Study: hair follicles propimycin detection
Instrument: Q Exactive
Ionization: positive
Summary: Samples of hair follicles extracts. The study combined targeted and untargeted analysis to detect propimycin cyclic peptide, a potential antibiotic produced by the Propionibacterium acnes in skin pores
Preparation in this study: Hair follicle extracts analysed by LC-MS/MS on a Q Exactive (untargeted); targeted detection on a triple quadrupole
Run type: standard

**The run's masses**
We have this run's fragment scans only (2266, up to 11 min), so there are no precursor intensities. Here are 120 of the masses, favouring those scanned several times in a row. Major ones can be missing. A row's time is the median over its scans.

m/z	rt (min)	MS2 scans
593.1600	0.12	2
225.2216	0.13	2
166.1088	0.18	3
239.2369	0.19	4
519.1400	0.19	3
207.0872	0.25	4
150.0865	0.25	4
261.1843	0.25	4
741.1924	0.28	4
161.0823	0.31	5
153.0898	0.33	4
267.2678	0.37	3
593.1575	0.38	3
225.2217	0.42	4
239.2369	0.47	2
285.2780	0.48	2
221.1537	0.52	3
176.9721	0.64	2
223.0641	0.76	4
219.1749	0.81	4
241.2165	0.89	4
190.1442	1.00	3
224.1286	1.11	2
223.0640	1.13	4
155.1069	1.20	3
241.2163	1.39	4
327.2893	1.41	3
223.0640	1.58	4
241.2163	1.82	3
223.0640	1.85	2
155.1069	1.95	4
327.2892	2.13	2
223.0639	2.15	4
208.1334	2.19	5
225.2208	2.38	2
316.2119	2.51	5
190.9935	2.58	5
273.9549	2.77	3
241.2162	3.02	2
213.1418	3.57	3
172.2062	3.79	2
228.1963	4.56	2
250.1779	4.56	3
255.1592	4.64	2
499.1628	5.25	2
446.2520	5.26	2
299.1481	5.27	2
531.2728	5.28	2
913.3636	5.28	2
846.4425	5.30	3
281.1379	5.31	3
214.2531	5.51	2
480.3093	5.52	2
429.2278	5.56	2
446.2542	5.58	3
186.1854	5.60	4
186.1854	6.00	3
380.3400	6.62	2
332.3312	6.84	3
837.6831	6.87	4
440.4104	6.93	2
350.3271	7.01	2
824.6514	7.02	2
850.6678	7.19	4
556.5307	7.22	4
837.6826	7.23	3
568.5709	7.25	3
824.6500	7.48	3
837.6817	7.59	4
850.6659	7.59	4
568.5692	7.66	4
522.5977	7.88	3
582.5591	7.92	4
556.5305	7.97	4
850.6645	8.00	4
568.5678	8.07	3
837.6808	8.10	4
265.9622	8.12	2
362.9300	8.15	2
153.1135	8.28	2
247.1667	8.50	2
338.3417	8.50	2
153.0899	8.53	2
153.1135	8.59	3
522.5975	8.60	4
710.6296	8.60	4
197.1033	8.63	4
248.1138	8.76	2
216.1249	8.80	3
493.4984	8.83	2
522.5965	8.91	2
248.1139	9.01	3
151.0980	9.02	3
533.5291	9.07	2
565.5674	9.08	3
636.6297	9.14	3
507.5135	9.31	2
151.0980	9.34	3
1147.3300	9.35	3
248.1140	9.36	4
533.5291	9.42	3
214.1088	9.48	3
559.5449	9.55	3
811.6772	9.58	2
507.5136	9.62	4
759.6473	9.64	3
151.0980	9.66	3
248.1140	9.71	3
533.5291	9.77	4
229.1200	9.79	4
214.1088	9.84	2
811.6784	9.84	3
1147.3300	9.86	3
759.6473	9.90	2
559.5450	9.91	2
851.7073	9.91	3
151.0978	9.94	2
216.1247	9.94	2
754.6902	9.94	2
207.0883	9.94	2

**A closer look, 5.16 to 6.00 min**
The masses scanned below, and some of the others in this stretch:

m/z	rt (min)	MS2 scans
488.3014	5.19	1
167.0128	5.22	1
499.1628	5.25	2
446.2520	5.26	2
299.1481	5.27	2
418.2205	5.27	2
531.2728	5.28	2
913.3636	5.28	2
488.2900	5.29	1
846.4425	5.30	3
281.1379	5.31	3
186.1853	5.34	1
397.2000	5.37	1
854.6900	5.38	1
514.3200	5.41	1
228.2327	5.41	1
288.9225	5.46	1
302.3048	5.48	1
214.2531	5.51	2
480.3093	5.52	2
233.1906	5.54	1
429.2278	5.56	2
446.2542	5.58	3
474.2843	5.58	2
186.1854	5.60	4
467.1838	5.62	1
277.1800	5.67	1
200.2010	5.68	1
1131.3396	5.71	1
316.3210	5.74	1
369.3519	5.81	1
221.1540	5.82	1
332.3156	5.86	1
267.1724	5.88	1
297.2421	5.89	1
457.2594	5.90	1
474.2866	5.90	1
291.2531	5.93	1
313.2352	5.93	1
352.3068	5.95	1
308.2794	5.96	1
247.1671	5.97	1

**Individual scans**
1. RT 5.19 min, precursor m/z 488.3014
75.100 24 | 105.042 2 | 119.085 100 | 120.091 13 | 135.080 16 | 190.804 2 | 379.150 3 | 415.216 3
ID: Ion formula C28H42NO6+; adduct and structure open.
Annotated peaks: 119.085 C9H11+; 135.080 C9H11O+

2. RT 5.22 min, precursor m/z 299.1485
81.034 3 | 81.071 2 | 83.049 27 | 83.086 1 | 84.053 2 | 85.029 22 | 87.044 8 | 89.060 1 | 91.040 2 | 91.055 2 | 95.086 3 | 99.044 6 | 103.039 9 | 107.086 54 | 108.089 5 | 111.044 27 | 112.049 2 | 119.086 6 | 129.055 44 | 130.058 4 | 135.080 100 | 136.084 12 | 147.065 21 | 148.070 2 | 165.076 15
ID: Likely formula C15H22O6 ([M+H]+, ion C15H23O6+).
Ranked candidates for C15H22O6 [M+H]+: Cc1ccc(C2OCC(O)C(C(O)C(O)CO)O2)cc1C: 0.09; Cc1ccc(C2OC(CO)C(O)C(C(O)CO)O2)cc1C: 0.08; Cc1ccc(C2OCC(O)C(C(O)C(O)CO)O2)c(C)c1: 0.06; not listed: 0.77
Annotated peaks: 83.049 C5H7O+; 85.029 C4H5O2+; 87.044 C4H7O2+; 99.044 C5H7O2+; 103.039 C4H7O3+ (loss of C11H16O3); 107.086 C8H11+ (loss of C7H12O6); 111.044 C6H7O2+ (loss of C9H16O4); 119.086 C9H11+ (loss of C6H12O6); 129.055 C6H9O3+ (loss of C9H14O3); 135.080 C9H11O+ (loss of C6H12O5); 147.065 C6H11O4+ (loss of C9H12O2); 165.076 C6H13O5+ (loss of C9H10O)

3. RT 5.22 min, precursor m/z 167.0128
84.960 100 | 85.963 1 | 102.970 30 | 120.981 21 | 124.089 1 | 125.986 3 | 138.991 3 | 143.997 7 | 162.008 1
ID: Reads as inorganic or metal-containing ion.

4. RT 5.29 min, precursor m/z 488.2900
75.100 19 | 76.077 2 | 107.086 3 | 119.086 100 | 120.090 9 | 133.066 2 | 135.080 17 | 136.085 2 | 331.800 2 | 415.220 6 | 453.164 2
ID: By mass alone: 119.086 C9H11+. Tentative formulas, best first: C30H38N3O3+, score 0.17.

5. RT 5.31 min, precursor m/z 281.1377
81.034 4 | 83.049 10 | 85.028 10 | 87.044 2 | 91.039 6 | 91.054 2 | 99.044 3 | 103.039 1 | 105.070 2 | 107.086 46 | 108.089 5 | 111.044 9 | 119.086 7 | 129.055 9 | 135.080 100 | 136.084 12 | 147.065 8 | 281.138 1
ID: Ion formula C15H21O5+; adduct and structure open.
Ranked candidates for C15H22O6 [M+H-H2O]+: Cc1ccc(C2OC(CO)C(O)C(C(O)CO)O2)cc1C: 0.09; Cc1ccc(C2OCC(O)C(C(O)C(O)CO)O2)c(C)c1: 0.05; not listed: 0.86
Annotated peaks: 81.034 C5H5O+; 83.049 C5H7O+ (loss of C10H14O4); 85.028 C4H5O2+ (loss of C11H16O3); 91.039 C3H7O3+ (loss of C12H14O2); 107.086 C8H11+ (loss of C7H10O5); 111.044 C6H7O2+ (loss of C9H14O3); 119.086 C9H11+ (loss of C6H10O5); 129.055 C6H9O3+ (loss of C9H12O2); 135.080 C9H11O+ (loss of C6H10O4); 147.065 C6H11O4+ (loss of C9H10O); 281.138 precursor

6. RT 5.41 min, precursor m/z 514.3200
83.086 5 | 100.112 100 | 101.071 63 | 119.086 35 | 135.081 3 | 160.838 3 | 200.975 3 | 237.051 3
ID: Ion formula probably C30H44NO6+.
Annotated peaks: 83.086 C6H11+; 100.112 C6H14N+; 119.086 C9H11+

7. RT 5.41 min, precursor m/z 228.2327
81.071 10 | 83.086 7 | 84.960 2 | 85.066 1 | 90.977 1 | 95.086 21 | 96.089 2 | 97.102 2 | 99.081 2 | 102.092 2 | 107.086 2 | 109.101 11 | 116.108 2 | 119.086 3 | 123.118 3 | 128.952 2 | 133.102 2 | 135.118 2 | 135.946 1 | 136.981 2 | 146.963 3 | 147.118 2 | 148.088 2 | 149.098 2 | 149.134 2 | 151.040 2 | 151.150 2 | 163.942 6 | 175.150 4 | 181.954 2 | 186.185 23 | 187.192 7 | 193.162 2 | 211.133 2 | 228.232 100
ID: Likely formula C14H29NO ([M+H]+, ion C14H30NO+).
Annotated peaks: 81.071 C6H9+; 83.086 C6H11+ (loss of C8H19NO); 85.066 C5H9O+ (loss of C9H21N); 95.086 C7H11+; 97.102 C7H13+ (loss of C7H17NO); 99.081 C6H11O+ (loss of C8H19N); 102.092 C5H12NO+ (loss of C9H18); 107.086 C8H11+; 109.101 C8H13+; 116.108 C6H14NO+ (loss of C8H16); 186.185 C11H24NO+ (loss of C3H6); 228.232 precursor

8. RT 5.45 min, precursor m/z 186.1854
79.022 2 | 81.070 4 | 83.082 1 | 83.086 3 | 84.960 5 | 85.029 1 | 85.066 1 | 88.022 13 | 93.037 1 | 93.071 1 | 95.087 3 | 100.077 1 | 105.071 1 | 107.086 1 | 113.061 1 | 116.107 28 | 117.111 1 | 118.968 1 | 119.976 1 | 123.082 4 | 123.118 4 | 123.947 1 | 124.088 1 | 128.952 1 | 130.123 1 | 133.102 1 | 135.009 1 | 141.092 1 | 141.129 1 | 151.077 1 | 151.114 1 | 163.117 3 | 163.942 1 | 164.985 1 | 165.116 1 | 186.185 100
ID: Likely formula C11H23NO ([M+H]+, ion C11H24NO+).
Ranked candidates for C11H23NO [M+H]+: N-pentylhexanamide, CCCCCNC(=O)CCCCC: 0.11; N-[(2S)-2-methylbutyl]hexanamide, CCCCCC(=O)NCC(C)CC: 0.10; CCC(C)CNC(=O)C(C)C(C)C (in silico): 0.08; 3-methyl-N-(2-methylbutyl)pentanamide, CCC(C)CNC(=O)CC(C)CC: 0.07; not listed: 0.64
Annotated peaks: 81.070 C6H9+; 83.086 C6H11+ (loss of C5H13NO); 85.066 C5H9O+ (loss of C6H15N); 95.087 C7H11+; 116.107 C6H14NO+ (loss of C5H10); 186.185 precursor

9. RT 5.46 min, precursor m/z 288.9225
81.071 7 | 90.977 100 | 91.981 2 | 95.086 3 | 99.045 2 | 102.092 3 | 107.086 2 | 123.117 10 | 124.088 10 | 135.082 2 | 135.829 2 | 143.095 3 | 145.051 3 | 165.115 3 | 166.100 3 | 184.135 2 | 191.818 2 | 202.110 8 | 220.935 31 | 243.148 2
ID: Reads as inorganic or metal-containing ion.

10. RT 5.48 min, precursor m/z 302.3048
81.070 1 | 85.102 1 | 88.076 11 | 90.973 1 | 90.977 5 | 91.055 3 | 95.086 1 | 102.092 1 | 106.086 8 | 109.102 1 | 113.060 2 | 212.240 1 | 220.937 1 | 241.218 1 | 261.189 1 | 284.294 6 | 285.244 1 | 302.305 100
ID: Ion formula C18H40NO2+; adduct and structure open.
Annotated peaks: 81.070 C6H9+; 85.102 C6H13+; 88.076 C4H10NO+; 95.086 C7H11+; 102.092 C5H12NO+; 106.086 C4H12NO2+ (loss of C14H28); 109.102 C8H13+; 284.294 C18H38NO+ (loss of H2O); 302.305 precursor

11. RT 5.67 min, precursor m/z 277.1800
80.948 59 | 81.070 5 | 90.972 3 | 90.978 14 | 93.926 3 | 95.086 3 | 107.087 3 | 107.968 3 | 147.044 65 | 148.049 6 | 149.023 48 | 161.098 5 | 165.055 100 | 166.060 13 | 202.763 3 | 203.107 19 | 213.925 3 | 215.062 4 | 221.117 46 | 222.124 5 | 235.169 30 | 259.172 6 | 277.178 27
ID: Likely formula C17H24O3 ([M+H]+, ion C17H25O3+).
Ranked candidates for C17H24O3 [M+H]+: 3,5-Di-tert-butyl-4-hydroxycinnamic acid, (E)-, CC(C)(C)c1cc(C=CC(=O)O)cc(C(C)(C)C)c1O: 0.48; butyl 3-(4-butoxyphenyl)prop-2-enoate, CCCCOC(=O)C=Cc1ccc(OCCCC)cc1: 0.03; not listed: 0.49
Annotated peaks: 81.070 C6H9+ (loss of C11H16O3); 147.044 C9H7O2+ (loss of C8H18O); 149.023 C8H5O3+ (loss of C9H20); 165.055 C9H9O3+ (loss of C8H16); 203.107 C13H15O2+ (loss of C4H10O); 221.117 C13H17O3+ (loss of C4H8); 235.169 C15H23O2+ (loss of C2H2O); 277.178 precursor

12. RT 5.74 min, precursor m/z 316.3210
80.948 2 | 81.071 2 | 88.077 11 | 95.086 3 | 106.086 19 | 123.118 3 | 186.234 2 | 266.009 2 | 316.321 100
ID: Ion formula C19H42NO2+; adduct and structure open.
Annotated peaks: 81.071 C6H9+; 95.086 C7H11+; 123.118 C9H15+; 316.321 precursor

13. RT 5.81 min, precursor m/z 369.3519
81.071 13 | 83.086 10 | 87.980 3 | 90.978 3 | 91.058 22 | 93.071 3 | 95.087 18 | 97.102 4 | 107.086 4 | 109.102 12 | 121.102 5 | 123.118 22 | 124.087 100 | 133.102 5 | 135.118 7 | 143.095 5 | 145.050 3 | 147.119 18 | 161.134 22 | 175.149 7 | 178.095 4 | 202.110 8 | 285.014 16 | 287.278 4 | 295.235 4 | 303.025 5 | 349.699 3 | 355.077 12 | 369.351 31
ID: Ion formula C27H45+; adduct and structure open. A better scan would help confirm this. Much of the strong signal is not assigned to this ion.

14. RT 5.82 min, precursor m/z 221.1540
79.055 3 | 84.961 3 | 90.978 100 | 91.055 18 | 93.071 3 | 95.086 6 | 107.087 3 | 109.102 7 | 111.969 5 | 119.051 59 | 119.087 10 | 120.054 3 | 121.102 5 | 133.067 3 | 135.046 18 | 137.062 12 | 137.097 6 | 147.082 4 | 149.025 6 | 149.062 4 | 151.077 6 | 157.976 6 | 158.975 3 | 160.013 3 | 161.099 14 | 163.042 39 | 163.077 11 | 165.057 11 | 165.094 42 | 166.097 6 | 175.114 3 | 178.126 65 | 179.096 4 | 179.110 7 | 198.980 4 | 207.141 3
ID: Ion formula probably C14H21O2+. Much of the strong signal is not assigned to this ion.

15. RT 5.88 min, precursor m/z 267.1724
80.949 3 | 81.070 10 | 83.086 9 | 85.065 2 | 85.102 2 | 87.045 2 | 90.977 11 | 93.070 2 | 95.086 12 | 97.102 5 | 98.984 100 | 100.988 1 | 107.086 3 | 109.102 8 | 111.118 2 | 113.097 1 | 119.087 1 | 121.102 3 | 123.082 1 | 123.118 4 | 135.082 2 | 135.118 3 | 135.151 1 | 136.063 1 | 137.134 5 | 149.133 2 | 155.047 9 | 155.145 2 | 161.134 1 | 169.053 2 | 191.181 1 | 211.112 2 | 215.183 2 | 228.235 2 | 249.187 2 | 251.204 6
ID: By mass alone: 109.102 C8H13+, 97.102 C7H13+, 95.086 C7H11+, 83.086 C6H11+, 81.070 C6H9+. Tentative formulas, best first: C12H28O4P+, score 0.31.

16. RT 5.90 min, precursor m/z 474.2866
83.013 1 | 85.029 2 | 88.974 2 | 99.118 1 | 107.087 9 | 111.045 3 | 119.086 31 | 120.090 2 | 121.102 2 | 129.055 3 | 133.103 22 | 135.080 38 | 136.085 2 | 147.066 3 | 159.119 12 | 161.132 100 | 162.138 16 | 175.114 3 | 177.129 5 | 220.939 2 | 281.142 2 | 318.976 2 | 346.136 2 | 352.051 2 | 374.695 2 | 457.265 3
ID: Likely formula C27H36O6 ([M+NH4]+, ion C27H40NO6+).
Annotated peaks: 107.087 C8H11+; 119.086 C9H11+; 135.080 C9H11O+; 161.132 C12H17+; 177.129 C12H17O+

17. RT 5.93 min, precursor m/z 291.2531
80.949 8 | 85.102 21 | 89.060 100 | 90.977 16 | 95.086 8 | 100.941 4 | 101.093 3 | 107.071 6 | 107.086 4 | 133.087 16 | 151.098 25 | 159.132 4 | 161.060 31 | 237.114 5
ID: Likely formula C16H34O4 ([M+H]+, ion C16H35O4+). Likely class: Organooxygen compounds.
Annotated peaks: 85.102 C6H13+; 95.086 C7H11+; 107.071 C4H11O3+ (loss of C12H24O); 107.086 C8H11+

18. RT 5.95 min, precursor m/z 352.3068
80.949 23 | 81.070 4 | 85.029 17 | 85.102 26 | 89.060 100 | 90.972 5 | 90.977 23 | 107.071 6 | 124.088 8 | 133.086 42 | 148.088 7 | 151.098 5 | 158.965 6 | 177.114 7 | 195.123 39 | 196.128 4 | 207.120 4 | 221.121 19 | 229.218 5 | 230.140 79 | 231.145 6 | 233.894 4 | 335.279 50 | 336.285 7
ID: Likely formula C18H38O5 ([M+NH4]+, ion C18H42NO5+). Likely class: Organooxygen compounds.
Ranked candidates for C18H38O5 [M+NH4]+: 2-[2-[2-(2-decoxyethoxy)ethoxy]ethoxy]ethanol, CCCCCCCCCCOCCOCCOCCOCCO: 0.12; 2-[2-[2-[2-(8-methylnonoxy)ethoxy]ethoxy]ethoxy]ethanol, CC(C)CCCCCCCOCCOCCOCCOCCO: 0.08; 2-[2-[2-[2-(5-methylnonoxy)ethoxy]ethoxy]ethoxy]ethanol, CCCCC(C)CCCCOCCOCCOCCOCCO: 0.06; not listed: 0.74
Annotated peaks: 81.070 C6H9+; 85.029 C4H5O2+; 85.102 C6H13+; 107.071 C4H11O3+; 195.123 C8H19O5+ (loss of C10H23N); 335.279 C18H39O5+ (loss of NH3)

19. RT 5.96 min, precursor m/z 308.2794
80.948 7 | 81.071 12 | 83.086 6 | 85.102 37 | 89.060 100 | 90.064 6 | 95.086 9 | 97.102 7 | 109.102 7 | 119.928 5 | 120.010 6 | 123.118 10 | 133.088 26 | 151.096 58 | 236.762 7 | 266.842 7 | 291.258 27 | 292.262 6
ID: Comes out with scan 17, and the two masses fit one molecule, C16H34O4, as [M+H]+ there and [M+NH4]+ here. Tentatively 2-[2-(2-decoxyethoxy)ethoxy]ethanol, CCCCCCCCCCOCCOCCOCCO or a related isomer (C16H34O4, [M+NH4]+). Likely class: Organooxygen compounds.
Annotated peaks: 81.071 C6H9+; 83.086 C6H11+; 85.102 C6H13+; 95.086 C7H11+; 97.102 C7H13+; 109.102 C8H13+; 123.118 C9H15+; 151.096 C6H15O4+ (loss of C10H23N)

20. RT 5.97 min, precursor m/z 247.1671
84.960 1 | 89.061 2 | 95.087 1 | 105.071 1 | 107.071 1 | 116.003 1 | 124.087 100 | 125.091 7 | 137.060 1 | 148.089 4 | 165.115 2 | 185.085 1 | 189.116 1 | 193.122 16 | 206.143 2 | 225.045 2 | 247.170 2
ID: Ion formula probably C12H19N6+. A better scan would help confirm this.
Annotated peaks: 124.087 C6H10N3+ (loss of C6H9N3)

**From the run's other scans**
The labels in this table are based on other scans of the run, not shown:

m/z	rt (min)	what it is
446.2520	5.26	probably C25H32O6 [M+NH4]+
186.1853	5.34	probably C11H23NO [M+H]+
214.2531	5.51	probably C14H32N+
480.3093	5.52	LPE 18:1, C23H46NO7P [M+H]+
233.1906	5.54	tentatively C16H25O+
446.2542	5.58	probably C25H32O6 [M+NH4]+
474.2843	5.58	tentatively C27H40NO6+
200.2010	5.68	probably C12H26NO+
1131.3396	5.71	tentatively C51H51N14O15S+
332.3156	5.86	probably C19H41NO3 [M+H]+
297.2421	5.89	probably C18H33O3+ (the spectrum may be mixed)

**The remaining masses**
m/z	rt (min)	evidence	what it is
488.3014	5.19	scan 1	C28H42NO6+
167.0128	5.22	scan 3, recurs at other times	probably an inorganic or metal-containing ion (perhaps background, or a peak's tail)
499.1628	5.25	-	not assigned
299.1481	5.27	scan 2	probably C15H22O6 [M+H]+
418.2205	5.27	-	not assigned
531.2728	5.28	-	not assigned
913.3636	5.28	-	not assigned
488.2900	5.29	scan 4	not assigned
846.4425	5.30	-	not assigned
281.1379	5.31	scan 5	C15H21O5+
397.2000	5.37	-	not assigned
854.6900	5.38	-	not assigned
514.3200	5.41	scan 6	tentatively C30H44NO6+
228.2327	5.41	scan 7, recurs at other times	probably C14H29NO [M+H]+ (perhaps background, or a peak's tail)
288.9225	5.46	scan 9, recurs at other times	probably an inorganic or metal-containing ion (perhaps background, or a peak's tail)
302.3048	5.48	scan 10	C18H40NO2+
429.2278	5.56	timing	probably [M+H]+ of the molecule that gives 446.2542 (C25H32O6)
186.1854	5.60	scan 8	probably C11H23NO [M+H]+
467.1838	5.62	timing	probably [M+K]+ of the molecule that gives 446.2542 (C25H32O6)
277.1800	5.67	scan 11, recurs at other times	probably C17H24O3 [M+H]+ (perhaps background, or a peak's tail)
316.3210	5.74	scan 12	C19H42NO2+
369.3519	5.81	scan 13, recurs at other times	probably C27H45+ (the spectrum may be mixed) (perhaps background, or a peak's tail)
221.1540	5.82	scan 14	tentatively C14H21O2+ (the spectrum may be mixed)
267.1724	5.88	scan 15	not assigned
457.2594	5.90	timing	probably [M+H]+ of the molecule that gives 474.2866 (C27H36O6)
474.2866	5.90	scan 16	probably C27H36O6 [M+NH4]+
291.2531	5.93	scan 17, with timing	probably [M+H]+ of the molecule that gives 308.2794 (tentatively 2-[2-(2-decoxyethoxy)ethoxy]ethanol or an isomer), usually a lab contaminant
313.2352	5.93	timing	probably [M+Na]+ of the molecule that gives 308.2794 (tentatively 2-[2-(2-decoxyethoxy)ethoxy]ethanol or an isomer), usually a lab contaminant
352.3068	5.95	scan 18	probably C18H38O5 [M+NH4]+
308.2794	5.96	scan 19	tentatively 2-[2-(2-decoxyethoxy)ethoxy]ethanol or an isomer, C16H34O4 [M+NH4]+, usually a lab contaminant
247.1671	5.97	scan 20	tentatively C12H19N6+

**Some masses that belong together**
- At 5.58 min, 3 masses probably come from one molecule, C25H32O6: 446.2542 [M+NH4]+, 429.2278 [M+H]+ and 467.1838 [M+K]+.
- At 5.90 min, 2 masses probably come from one molecule, C27H36O6: 474.2866 [M+NH4]+ and 457.2594 [M+H]+.
- At 5.96 min, 3 masses probably come from one molecule, tentatively 2-[2-(2-decoxyethoxy)ethoxy]ethanol or an isomer (C16H34O4), usually a lab contaminant: 308.2794 [M+NH4]+, 291.2531 [M+H]+ and 313.2352 [M+Na]+.